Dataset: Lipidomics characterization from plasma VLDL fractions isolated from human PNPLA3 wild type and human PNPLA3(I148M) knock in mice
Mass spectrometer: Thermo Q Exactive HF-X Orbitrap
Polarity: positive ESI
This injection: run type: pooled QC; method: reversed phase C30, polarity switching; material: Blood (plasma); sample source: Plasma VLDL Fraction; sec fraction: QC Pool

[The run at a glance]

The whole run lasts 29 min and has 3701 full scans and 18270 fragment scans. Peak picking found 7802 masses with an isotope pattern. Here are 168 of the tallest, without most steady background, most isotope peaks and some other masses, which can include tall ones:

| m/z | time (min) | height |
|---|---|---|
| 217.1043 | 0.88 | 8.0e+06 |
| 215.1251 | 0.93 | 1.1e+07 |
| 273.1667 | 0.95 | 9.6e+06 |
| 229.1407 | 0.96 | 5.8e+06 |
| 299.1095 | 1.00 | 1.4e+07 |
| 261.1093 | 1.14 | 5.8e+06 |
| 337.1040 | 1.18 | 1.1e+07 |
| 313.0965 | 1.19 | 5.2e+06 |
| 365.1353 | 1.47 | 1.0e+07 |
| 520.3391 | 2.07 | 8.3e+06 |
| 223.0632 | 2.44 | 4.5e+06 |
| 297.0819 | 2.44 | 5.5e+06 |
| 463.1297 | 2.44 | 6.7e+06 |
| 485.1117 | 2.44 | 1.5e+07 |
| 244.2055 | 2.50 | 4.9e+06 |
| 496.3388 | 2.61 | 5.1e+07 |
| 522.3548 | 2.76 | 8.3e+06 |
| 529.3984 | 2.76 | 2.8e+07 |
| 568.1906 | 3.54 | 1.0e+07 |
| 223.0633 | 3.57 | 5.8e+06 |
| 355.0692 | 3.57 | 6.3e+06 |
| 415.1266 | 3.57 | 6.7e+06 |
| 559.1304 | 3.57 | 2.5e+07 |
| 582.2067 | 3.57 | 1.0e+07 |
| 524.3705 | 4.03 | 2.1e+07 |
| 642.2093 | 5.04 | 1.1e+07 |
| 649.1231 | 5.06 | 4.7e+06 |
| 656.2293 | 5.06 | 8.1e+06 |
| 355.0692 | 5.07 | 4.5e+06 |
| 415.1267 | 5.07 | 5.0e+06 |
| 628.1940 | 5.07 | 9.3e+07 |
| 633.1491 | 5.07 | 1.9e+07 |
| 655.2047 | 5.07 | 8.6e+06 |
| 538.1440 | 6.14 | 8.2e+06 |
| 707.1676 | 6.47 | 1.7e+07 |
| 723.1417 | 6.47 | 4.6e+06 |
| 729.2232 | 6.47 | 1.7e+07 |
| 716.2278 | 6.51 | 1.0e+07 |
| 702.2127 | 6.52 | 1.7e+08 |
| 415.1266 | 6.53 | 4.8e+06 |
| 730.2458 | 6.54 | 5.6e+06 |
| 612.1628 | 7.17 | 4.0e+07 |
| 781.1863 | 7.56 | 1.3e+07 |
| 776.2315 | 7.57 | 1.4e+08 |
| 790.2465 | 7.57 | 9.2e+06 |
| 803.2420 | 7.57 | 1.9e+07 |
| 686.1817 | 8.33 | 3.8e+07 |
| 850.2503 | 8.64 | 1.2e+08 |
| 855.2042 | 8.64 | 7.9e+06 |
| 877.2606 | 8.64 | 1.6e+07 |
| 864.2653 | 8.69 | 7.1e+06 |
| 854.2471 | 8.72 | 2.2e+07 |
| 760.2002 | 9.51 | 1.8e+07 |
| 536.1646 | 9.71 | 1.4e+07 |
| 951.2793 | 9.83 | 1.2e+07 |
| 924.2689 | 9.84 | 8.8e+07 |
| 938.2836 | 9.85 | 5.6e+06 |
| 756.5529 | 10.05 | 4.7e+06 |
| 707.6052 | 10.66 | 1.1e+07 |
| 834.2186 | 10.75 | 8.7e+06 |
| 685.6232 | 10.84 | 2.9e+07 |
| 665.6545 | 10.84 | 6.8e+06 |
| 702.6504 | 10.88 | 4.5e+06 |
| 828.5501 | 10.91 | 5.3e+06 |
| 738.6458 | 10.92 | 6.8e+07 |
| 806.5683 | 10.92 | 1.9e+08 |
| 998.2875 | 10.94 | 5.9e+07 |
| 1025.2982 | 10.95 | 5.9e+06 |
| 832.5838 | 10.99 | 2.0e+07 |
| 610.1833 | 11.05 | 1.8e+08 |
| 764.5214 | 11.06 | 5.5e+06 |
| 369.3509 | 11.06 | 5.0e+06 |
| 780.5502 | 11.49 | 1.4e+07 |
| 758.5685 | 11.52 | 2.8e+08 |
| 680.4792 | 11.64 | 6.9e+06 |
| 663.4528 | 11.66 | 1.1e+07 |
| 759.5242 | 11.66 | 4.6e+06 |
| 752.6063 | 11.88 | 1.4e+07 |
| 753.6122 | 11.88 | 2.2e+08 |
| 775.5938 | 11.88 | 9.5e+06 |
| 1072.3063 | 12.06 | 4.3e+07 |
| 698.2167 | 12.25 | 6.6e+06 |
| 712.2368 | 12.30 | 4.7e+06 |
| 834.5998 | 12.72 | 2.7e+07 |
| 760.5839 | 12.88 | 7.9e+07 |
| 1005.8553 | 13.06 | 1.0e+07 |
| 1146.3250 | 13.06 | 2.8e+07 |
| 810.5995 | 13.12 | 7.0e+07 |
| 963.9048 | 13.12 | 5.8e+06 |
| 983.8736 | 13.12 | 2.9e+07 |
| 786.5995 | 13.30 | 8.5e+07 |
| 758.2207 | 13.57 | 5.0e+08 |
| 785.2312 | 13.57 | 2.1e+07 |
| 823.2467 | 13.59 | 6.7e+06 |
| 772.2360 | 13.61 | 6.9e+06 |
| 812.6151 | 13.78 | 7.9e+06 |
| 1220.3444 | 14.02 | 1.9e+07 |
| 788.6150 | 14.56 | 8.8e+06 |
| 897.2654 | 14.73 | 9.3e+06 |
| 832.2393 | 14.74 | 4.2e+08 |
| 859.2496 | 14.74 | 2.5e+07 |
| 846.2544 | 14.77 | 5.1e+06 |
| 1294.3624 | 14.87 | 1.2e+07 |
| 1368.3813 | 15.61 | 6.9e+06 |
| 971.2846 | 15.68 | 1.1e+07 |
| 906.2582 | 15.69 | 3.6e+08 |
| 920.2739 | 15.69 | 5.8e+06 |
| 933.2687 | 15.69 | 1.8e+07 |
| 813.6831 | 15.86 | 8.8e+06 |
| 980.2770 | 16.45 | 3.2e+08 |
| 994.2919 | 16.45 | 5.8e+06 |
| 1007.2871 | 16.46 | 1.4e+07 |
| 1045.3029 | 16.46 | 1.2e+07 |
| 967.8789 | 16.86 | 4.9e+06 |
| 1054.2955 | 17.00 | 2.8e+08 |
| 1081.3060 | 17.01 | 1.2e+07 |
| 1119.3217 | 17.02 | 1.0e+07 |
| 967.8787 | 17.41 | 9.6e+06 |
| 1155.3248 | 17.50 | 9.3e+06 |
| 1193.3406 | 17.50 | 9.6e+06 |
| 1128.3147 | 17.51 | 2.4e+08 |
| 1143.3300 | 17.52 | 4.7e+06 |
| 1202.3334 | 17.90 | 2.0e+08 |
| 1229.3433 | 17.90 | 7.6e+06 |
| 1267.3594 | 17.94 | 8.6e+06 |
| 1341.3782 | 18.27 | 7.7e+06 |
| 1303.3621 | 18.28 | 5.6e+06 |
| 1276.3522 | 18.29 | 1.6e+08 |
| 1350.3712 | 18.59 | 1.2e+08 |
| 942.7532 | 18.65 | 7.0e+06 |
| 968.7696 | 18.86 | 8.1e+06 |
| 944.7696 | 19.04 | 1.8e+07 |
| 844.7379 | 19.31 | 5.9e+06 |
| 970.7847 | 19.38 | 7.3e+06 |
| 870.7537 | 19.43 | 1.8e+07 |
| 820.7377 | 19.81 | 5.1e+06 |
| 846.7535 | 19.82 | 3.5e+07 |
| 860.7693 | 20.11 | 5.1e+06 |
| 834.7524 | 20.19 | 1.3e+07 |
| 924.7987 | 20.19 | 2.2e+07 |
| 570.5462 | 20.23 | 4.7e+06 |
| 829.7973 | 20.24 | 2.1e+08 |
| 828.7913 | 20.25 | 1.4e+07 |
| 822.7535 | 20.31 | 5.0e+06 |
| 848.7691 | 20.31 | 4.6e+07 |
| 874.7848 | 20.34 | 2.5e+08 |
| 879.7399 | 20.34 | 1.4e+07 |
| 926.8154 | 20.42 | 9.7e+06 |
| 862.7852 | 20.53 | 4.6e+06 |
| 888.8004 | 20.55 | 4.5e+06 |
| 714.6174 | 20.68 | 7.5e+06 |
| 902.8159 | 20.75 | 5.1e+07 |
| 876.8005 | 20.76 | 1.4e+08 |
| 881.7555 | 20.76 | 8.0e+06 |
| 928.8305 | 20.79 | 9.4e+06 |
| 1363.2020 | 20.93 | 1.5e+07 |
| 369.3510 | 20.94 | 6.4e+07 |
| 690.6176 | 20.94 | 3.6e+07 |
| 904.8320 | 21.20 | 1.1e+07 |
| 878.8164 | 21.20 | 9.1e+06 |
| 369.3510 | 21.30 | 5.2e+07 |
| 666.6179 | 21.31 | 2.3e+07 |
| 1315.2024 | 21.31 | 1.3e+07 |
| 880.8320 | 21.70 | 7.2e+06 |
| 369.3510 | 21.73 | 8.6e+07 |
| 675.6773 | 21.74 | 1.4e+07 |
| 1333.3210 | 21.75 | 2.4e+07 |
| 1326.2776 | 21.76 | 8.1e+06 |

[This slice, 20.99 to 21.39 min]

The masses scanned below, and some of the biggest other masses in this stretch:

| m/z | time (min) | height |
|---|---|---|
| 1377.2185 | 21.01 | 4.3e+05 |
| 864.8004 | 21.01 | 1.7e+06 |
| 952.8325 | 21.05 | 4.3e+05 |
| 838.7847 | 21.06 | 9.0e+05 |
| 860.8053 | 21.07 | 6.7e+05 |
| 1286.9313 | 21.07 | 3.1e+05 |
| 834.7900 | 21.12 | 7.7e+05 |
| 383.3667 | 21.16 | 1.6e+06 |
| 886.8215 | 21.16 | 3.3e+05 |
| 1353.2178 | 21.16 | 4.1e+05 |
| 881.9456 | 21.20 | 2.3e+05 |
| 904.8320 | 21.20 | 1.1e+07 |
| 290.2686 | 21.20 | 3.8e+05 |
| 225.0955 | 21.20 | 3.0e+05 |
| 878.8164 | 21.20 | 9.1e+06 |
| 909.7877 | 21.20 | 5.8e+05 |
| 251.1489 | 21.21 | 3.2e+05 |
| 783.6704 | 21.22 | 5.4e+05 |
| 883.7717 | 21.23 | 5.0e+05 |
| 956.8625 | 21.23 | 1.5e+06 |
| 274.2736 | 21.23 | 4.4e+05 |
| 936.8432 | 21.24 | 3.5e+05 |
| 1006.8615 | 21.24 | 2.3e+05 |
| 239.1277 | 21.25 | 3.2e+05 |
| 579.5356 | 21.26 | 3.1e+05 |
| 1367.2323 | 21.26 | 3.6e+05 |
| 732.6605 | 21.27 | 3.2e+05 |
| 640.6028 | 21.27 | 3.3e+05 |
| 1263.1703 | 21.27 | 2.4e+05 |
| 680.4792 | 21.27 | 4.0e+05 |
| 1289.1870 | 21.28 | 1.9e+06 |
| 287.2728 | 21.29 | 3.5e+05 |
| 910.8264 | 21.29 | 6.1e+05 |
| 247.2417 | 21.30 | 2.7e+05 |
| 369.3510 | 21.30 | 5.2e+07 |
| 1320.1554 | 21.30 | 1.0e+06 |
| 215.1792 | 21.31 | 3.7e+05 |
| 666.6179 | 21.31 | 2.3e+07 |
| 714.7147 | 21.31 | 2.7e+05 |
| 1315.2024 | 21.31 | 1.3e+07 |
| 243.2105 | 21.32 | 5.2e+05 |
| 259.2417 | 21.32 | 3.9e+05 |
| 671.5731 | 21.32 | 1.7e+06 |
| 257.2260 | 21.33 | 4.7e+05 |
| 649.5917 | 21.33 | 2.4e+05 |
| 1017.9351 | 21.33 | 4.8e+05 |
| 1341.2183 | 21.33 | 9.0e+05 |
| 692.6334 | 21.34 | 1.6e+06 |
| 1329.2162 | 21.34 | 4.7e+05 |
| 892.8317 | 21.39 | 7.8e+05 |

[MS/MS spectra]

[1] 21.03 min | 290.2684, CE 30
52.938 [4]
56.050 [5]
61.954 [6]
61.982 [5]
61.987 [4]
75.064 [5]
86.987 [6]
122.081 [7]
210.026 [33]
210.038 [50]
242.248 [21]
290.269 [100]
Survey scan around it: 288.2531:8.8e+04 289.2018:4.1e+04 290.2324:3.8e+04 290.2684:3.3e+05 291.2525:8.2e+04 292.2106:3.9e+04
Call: Tentative composition C16H36NO3+. A better scan would help confirm this.

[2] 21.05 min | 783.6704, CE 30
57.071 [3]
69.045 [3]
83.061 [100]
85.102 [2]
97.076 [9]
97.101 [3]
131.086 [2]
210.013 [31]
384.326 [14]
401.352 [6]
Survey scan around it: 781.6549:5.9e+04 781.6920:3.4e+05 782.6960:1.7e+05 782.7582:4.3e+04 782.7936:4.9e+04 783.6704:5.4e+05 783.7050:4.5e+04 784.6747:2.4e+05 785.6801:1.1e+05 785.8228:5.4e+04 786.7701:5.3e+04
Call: By mass alone: 97.076 C5H9N2+, 83.061 C4H7N2+. No confident formula. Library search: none.

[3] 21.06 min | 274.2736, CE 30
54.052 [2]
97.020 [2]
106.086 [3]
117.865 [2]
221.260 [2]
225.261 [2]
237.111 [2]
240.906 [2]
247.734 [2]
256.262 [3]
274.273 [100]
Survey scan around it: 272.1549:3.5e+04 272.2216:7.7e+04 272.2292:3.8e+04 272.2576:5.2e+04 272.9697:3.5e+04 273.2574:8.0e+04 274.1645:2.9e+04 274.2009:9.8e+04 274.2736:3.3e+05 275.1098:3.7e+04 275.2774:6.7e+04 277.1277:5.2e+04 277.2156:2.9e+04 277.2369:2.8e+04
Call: Composition C16H36NO2+; not identified further.

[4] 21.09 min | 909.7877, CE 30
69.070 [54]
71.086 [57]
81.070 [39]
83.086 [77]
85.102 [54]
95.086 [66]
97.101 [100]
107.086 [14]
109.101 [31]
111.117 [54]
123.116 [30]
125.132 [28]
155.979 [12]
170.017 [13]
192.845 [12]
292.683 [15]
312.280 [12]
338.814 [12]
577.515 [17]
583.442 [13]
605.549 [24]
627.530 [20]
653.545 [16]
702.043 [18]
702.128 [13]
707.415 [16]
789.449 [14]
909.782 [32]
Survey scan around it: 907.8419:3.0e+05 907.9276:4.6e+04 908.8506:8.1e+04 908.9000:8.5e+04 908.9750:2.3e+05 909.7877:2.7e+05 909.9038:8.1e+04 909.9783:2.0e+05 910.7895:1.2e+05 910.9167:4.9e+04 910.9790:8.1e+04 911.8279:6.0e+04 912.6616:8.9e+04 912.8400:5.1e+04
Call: Tentative composition C57H106NaO6+.
Fragment ions: 909.782 precursor; 577.515 C35H70NaO4+; 125.132 C9H17+; 123.116 C9H15+; 111.117 C8H15+; 109.101 C8H13+; 107.086 C8H11+; 97.101 C7H13+; 95.086 C7H11+; 85.102 C6H13+; 83.086 C6H11+; 81.070 C6H9+; 71.086 C5H11+; 69.070 C5H9+

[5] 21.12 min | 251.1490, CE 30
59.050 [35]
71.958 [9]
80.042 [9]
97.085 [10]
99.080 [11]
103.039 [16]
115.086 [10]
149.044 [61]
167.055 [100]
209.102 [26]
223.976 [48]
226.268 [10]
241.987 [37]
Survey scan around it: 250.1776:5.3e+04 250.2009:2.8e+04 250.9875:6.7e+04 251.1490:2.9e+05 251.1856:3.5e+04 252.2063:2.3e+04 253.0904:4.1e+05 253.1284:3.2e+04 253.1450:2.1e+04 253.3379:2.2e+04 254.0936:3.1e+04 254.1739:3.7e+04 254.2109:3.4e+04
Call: Likely siloxane background ion.

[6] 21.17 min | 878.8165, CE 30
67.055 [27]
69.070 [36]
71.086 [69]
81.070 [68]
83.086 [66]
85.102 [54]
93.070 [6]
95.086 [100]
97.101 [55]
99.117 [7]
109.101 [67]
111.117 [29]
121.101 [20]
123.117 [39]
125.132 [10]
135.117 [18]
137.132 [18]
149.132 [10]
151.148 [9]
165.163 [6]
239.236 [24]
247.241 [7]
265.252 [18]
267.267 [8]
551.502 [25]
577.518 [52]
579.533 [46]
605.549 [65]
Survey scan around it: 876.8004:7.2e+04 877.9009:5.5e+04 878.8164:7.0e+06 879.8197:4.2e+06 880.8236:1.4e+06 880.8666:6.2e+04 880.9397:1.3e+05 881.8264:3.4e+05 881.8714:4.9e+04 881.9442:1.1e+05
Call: triacylglycerol; TG 52:1; C55H104O6; [M+NH4]+. Only the total of carbons and double bonds is known.
Fragment ions: 551.502 C35H67O4+; 265.252 C18H33O+; 247.241 C18H31+; 239.236 C16H31O+; 165.163 C12H21+; 151.148 C11H19+; 149.132 C11H17+; 137.132 C10H17+; 135.117 C10H15+; 125.132 C9H17+; 123.117 C9H15+; 121.101 C9H13+; 111.117 C8H15+; 109.101 C8H13+; 99.117 C7H15+; 97.101 C7H13+; 95.086 C7H11+; 93.070 C7H9+; 85.102 C6H13+; 83.086 C6H11+; 81.070 C6H9+; 71.086 C5H11+; 69.070 C5H9+; 67.055 C5H7+

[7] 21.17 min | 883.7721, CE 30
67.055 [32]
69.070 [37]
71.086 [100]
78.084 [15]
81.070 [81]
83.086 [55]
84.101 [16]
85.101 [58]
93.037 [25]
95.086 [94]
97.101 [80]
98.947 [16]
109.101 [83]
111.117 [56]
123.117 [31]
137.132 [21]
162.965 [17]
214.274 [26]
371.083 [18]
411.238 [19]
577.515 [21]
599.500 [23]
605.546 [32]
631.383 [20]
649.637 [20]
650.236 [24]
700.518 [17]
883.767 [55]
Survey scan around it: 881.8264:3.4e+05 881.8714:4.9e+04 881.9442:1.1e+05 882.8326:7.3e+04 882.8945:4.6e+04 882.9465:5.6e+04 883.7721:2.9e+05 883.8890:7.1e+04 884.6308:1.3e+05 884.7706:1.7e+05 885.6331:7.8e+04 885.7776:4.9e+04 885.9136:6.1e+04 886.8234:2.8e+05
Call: Comes out with scan 6, and together they fit one molecule, C55H104O6, as [M+NH4]+ there and [M+Na]+ here. From this scan alone: By mass alone: 123.117 C9H15+, 111.117 C8H15+, 109.101 C8H13+, 97.101 C7H13+, 95.086 C7H11+, 85.101 C6H13+, 83.086 C6H11+, 81.070 C6H9+, 71.086 C5H11+, 69.070 C5H9+, 67.055 C5H7+. No confident formula. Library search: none.

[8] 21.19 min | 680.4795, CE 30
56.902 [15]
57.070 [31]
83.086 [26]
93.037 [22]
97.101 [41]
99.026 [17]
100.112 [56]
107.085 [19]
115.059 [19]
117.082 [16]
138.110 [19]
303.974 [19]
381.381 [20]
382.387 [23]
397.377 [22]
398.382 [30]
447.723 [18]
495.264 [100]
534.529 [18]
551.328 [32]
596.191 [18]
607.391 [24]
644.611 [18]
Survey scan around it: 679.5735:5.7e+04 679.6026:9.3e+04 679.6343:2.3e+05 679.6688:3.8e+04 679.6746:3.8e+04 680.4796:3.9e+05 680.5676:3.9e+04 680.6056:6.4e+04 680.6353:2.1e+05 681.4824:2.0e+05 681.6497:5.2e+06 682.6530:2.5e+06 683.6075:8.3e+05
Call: Tentative composition C42H67NO4P+. Another ion of the same compound would help confirm this.

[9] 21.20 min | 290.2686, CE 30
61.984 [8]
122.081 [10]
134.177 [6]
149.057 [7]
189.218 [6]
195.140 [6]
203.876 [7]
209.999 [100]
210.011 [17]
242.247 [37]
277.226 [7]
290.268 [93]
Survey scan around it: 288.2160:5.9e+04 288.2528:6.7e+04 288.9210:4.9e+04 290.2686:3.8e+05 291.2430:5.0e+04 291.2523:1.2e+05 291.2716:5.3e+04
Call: Tentative composition C16H36NO3+.

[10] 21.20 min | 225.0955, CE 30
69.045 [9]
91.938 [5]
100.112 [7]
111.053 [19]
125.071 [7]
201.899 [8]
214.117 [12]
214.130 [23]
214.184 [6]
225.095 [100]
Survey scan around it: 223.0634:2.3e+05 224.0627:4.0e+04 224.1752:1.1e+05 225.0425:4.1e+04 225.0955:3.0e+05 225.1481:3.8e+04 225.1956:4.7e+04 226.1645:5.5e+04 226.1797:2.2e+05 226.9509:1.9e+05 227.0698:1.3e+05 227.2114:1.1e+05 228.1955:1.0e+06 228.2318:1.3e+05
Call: By mass alone: 125.071 C6H9N2O+, 69.045 C3H5N2+. No confident formula. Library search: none.

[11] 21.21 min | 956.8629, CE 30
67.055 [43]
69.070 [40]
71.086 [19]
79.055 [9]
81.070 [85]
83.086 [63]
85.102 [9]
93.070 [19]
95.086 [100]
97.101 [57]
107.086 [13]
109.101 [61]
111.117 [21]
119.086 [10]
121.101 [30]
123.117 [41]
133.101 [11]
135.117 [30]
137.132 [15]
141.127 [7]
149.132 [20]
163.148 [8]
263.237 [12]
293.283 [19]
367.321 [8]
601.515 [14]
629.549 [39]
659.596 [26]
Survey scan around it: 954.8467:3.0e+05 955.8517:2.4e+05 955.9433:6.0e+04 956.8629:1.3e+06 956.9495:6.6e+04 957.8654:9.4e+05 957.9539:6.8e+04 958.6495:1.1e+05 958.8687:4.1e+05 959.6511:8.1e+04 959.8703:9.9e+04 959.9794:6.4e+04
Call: triacylglycerol; TG 58:4; C61H110O6; [M+NH4]+.
Fragment ions: 659.596 C43H79O4+; 367.321 C23H43O3+; 263.237 C18H31O+; 163.148 C12H19+; 149.132 C11H17+; 141.127 C9H17O+; 137.132 C10H17+; 135.117 C10H15+; 133.101 C10H13+; 123.117 C9H15+; 121.101 C9H13+; 119.086 C9H11+; 111.117 C8H15+; 109.101 C8H13+; 107.086 C8H11+; 97.101 C7H13+; 95.086 C7H11+; 93.070 C7H9+; 85.102 C6H13+; 83.086 C6H11+; 81.070 C6H9+; 79.055 C6H7+; 71.086 C5H11+; 69.070 C5H9+; 67.055 C5H7+

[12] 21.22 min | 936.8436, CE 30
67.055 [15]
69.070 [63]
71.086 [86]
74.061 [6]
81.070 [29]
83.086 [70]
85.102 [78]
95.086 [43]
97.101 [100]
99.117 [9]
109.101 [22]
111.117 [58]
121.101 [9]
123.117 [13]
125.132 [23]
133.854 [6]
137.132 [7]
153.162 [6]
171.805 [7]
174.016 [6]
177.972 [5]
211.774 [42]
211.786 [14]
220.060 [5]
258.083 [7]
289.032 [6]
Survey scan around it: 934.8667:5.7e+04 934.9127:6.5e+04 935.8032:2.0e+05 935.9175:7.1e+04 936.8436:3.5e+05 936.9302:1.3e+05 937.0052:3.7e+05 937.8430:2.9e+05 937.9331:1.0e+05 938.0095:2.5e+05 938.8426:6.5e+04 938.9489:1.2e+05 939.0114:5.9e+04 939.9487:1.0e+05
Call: By mass alone: 137.132 C10H17+, 125.132 C9H17+, 123.117 C9H15+, 121.101 C9H13+, 111.117 C8H15+, 109.101 C8H13+, 99.117 C7H15+, 97.101 C7H13+, 95.086 C7H11+, 85.102 C6H13+, 83.086 C6H11+, 81.070 C6H9+, 74.061 C3H8NO+, 71.086 C5H11+, 69.070 C5H9+, 67.055 C5H7+. No confident formula. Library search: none. The spectrum may be mixed.

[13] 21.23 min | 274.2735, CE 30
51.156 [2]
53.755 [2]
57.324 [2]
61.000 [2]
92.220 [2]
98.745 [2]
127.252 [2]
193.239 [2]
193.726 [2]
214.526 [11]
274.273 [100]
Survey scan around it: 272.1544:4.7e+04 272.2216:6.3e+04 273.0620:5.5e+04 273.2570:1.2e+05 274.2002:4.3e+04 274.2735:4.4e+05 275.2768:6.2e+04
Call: Tentative composition C16H36NO2+. A better scan would help confirm this.

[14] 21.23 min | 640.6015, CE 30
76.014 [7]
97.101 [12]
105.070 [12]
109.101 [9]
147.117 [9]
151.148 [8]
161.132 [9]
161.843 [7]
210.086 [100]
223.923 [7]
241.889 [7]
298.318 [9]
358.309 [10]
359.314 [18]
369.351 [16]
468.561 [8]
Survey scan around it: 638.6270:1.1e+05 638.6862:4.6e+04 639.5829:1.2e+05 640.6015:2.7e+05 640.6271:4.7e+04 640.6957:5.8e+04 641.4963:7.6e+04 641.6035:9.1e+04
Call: Tentative composition C43H78NO2+. Some main peaks are unassigned, so the spectrum may be mixed.

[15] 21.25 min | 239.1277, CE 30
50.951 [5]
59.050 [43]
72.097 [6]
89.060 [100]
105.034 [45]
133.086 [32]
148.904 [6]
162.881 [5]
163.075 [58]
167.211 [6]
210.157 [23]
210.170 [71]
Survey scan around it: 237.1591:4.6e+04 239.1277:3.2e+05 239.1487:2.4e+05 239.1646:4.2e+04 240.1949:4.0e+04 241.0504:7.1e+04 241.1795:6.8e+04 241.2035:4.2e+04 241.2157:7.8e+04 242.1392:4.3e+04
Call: Likely formula C13H18O4 ([M+H]+, ion C13H19O4+). Class: Benzene and substituted derivatives.
Fragment ions: 163.075 C10H11O2+ (loss of C3H8O2); 133.086 C6H13O3+ (loss of C7H6O); 105.034 C7H5O+ (loss of C6H14O3); 89.060 C4H9O2+ (loss of C9H10O2); 59.050 C3H7O+ (loss of C10H12O3)

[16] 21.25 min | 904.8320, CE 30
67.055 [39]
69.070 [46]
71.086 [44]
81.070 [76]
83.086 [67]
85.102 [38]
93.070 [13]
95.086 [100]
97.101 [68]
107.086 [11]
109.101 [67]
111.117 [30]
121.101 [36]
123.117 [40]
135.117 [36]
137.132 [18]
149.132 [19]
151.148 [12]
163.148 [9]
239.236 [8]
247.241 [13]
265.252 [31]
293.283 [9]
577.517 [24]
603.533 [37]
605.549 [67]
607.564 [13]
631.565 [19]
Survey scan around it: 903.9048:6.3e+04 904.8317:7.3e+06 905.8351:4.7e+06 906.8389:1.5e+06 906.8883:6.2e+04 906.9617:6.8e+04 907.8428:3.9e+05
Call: triacylglycerol; TG 54:2; C57H106O6; [M+NH4]+.
Fragment ions: 265.252 C18H33O+; 247.241 C18H31+; 239.236 C16H31O+; 163.148 C12H19+; 151.148 C11H19+; 149.132 C11H17+; 137.132 C10H17+; 135.117 C10H15+; 123.117 C9H15+; 121.101 C9H13+; 111.117 C8H15+; 109.101 C8H13+; 107.086 C8H11+; 97.101 C7H13+; 95.086 C7H11+; 93.070 C7H9+; 85.102 C6H13+; 83.086 C6H11+; 81.070 C6H9+; 71.086 C5H11+; 69.070 C5H9+; 67.055 C5H7+

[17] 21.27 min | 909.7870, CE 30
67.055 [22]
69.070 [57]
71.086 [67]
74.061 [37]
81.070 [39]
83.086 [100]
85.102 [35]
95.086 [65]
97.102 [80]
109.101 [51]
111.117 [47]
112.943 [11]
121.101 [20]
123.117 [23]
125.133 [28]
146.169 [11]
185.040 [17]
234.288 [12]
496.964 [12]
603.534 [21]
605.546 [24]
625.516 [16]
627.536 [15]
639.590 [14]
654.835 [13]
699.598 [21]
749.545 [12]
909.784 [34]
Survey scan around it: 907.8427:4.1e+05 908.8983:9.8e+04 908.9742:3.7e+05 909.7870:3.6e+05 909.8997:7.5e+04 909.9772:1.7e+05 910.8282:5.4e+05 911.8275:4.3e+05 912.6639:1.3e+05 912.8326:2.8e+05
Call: Comes out with scan 16, and together they fit one molecule, C57H106O6, as [M+NH4]+ there and [M+Na]+ here. That would make the ion C57H106NaO6+.
Fragment ions: 909.784 precursor; 627.536 C41H71O4+; 625.516 C39H70NaO4+; 125.133 C9H17+; 123.117 C9H15+; 121.101 C9H13+; 111.117 C8H15+; 109.101 C8H13+; 97.102 C7H13+; 95.086 C7H11+; 85.102 C6H13+; 83.086 C6H11+; 81.070 C6H9+; 71.086 C5H11+; 69.070 C5H9+; 67.055 C5H7+

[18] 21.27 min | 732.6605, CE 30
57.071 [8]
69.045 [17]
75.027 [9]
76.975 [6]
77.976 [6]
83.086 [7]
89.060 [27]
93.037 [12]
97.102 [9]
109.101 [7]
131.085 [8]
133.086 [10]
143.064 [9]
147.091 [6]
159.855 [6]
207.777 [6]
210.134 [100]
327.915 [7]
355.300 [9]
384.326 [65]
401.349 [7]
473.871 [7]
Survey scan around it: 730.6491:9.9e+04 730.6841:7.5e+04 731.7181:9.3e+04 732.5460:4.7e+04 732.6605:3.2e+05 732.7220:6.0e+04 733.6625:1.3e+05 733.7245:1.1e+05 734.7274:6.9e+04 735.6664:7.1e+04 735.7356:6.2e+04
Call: By mass alone: 133.086 C6H13O3+, 131.085 C10H11+, 109.101 C8H13+, 97.102 C7H13+, 89.060 C4H9O2+, 83.086 C6H11+, 69.045 C3H5N2+. No confident formula. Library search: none.

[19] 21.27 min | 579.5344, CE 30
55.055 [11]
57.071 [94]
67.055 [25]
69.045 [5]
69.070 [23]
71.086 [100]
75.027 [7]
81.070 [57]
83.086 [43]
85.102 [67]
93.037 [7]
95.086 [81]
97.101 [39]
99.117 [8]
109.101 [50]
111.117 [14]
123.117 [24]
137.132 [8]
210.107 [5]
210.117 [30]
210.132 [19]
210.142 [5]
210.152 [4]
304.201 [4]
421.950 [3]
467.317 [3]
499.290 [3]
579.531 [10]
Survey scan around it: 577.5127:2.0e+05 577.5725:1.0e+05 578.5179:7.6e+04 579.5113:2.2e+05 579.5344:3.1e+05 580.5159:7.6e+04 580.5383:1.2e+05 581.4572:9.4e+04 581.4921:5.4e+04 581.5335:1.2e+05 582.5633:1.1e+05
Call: Composition C37H71O4+; not identified further. Class: Glycerolipids.
Fragment ions: 579.531 precursor; 137.132 C10H17+; 123.117 C9H15+; 111.117 C8H15+; 109.101 C8H13+; 99.117 C7H15+; 97.101 C7H13+; 95.086 C7H11+; 85.102 C6H13+; 83.086 C6H11+; 81.070 C6H9+; 71.086 C5H11+; 69.070 C5H9+; 67.055 C5H7+; 57.071 C4H9+; 55.055 C4H7+

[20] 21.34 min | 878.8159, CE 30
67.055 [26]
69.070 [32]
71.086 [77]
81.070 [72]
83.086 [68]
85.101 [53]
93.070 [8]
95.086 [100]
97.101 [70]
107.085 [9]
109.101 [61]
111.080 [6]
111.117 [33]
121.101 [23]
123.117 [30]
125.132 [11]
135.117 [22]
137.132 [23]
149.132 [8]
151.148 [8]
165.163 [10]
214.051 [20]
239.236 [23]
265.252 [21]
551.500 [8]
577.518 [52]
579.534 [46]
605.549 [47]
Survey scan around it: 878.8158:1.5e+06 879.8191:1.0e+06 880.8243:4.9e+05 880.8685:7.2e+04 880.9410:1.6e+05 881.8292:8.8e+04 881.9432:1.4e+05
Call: triacylglycerol; TG 52:1; C55H104O6; [M+NH4]+.
Fragment ions: 605.549 C39H73O4+; 579.534 C37H71O4+; 265.252 C18H33O+; 165.163 C12H21+; 151.148 C11H19+; 149.132 C11H17+; 137.132 C10H17+; 135.117 C10H15+; 125.132 C9H17+; 123.117 C9H15+; 121.101 C9H13+; 111.117 C8H15+; 111.080 C7H11O+; 109.101 C8H13+; 107.085 C8H11+; 97.101 C7H13+; 95.086 C7H11+; 93.070 C7H9+; 85.101 C6H13+; 83.086 C6H11+; 81.070 C6H9+; 71.086 C5H11+; 69.070 C5H9+; 67.055 C5H7+

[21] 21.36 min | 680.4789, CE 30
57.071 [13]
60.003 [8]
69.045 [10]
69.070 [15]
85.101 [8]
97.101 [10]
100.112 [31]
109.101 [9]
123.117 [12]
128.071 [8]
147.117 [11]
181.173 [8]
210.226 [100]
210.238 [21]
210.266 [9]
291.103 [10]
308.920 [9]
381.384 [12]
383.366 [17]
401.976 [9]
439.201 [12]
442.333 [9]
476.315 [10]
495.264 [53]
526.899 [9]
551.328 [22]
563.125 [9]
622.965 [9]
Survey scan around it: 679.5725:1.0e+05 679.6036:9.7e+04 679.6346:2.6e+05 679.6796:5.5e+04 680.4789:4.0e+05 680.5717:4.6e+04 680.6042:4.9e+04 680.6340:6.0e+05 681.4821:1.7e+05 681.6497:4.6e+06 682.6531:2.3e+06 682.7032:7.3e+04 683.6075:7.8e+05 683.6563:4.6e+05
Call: Tentative composition C42H67NO4P+. Another ion of the same compound would help confirm this. The spectrum may be mixed.

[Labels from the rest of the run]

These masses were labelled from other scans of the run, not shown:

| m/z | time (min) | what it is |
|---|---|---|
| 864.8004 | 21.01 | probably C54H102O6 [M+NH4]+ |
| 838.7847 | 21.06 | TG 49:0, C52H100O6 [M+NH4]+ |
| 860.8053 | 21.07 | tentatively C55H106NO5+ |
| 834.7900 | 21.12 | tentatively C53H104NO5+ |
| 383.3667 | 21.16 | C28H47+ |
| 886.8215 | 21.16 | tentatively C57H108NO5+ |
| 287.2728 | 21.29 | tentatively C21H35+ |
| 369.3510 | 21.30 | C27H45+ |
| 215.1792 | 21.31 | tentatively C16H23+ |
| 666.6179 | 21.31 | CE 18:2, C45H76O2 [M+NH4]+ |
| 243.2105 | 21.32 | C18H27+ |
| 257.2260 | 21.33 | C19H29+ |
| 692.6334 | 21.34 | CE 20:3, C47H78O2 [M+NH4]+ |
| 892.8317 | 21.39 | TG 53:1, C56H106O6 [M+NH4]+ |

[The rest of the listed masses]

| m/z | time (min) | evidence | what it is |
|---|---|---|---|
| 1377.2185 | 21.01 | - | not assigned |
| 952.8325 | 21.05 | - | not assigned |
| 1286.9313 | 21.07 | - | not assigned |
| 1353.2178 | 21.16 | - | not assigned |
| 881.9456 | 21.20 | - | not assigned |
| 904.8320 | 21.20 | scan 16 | TG 54:2, C57H106O6 [M+NH4]+ |
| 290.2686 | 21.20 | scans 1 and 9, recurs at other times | tentatively C16H36NO3+ (perhaps background, or a peak's tail) |
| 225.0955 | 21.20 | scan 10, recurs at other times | not assigned (perhaps background, or a peak's tail) |
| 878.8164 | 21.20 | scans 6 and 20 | TG 52:1, C55H104O6 [M+NH4]+ |
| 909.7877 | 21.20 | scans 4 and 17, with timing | probably [M+Na]+ of the molecule that gives 904.8320 (TG 54:2) |
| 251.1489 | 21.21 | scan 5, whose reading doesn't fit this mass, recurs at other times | not assigned (perhaps background, or a peak's tail) |
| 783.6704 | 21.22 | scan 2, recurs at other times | not assigned (perhaps background, or a peak's tail) |
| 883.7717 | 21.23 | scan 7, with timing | probably [M+Na]+ of the molecule that gives 878.8164 (TG 52:1) |
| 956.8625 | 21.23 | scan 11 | TG 58:4, C61H110O6 [M+NH4]+ |
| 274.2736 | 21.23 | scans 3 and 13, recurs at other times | probably C16H36NO2+ (perhaps background, or a peak's tail) |
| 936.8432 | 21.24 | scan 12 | not assigned |
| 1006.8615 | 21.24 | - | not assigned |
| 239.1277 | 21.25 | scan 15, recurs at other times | probably C13H18O4 [M+H]+ (perhaps background, or a peak's tail) |
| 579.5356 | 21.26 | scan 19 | C37H71O4+ |
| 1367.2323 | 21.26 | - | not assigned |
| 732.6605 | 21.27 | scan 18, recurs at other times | not assigned (perhaps background, or a peak's tail) |
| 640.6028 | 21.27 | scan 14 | tentatively C43H78NO2+ (the spectrum may be mixed) |
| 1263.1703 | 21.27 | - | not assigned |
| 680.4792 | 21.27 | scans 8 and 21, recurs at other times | tentatively C42H67NO4P+ (perhaps background, or a peak's tail) |
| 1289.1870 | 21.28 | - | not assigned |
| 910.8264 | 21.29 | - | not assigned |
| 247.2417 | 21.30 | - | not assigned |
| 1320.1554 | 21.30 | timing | probably [2M+Na]+ of the molecule that gives 666.6179 (CE 18:2) |
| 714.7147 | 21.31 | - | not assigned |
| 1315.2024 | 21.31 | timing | probably [2M+NH4]+ of the molecule that gives 666.6179 (CE 18:2) |
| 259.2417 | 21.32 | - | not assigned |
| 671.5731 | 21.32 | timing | probably [M+Na]+ of the molecule that gives 666.6179 (CE 18:2) |
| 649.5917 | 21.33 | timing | probably [M+H]+ of the molecule that gives 666.6179 (CE 18:2) |
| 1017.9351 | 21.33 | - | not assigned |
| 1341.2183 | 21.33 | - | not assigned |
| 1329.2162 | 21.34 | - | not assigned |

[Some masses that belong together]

- At 21.20 min, 2 masses probably come from one molecule, TG 54:2 (C57H106O6): 904.8320 [M+NH4]+ and 909.7877 [M+Na]+.
- At 21.20 min, 2 masses probably come from one molecule, TG 52:1 (C55H104O6): 878.8164 [M+NH4]+ and 883.7717 [M+Na]+.
- At 21.31 min, 5 masses probably come from one molecule, CE 18:2 (C45H76O2): 666.6179 [M+NH4]+, 649.5917 [M+H]+, 671.5731 [M+Na]+, 1320.1554 [2M+Na]+ and 1315.2024 [2M+NH4]+.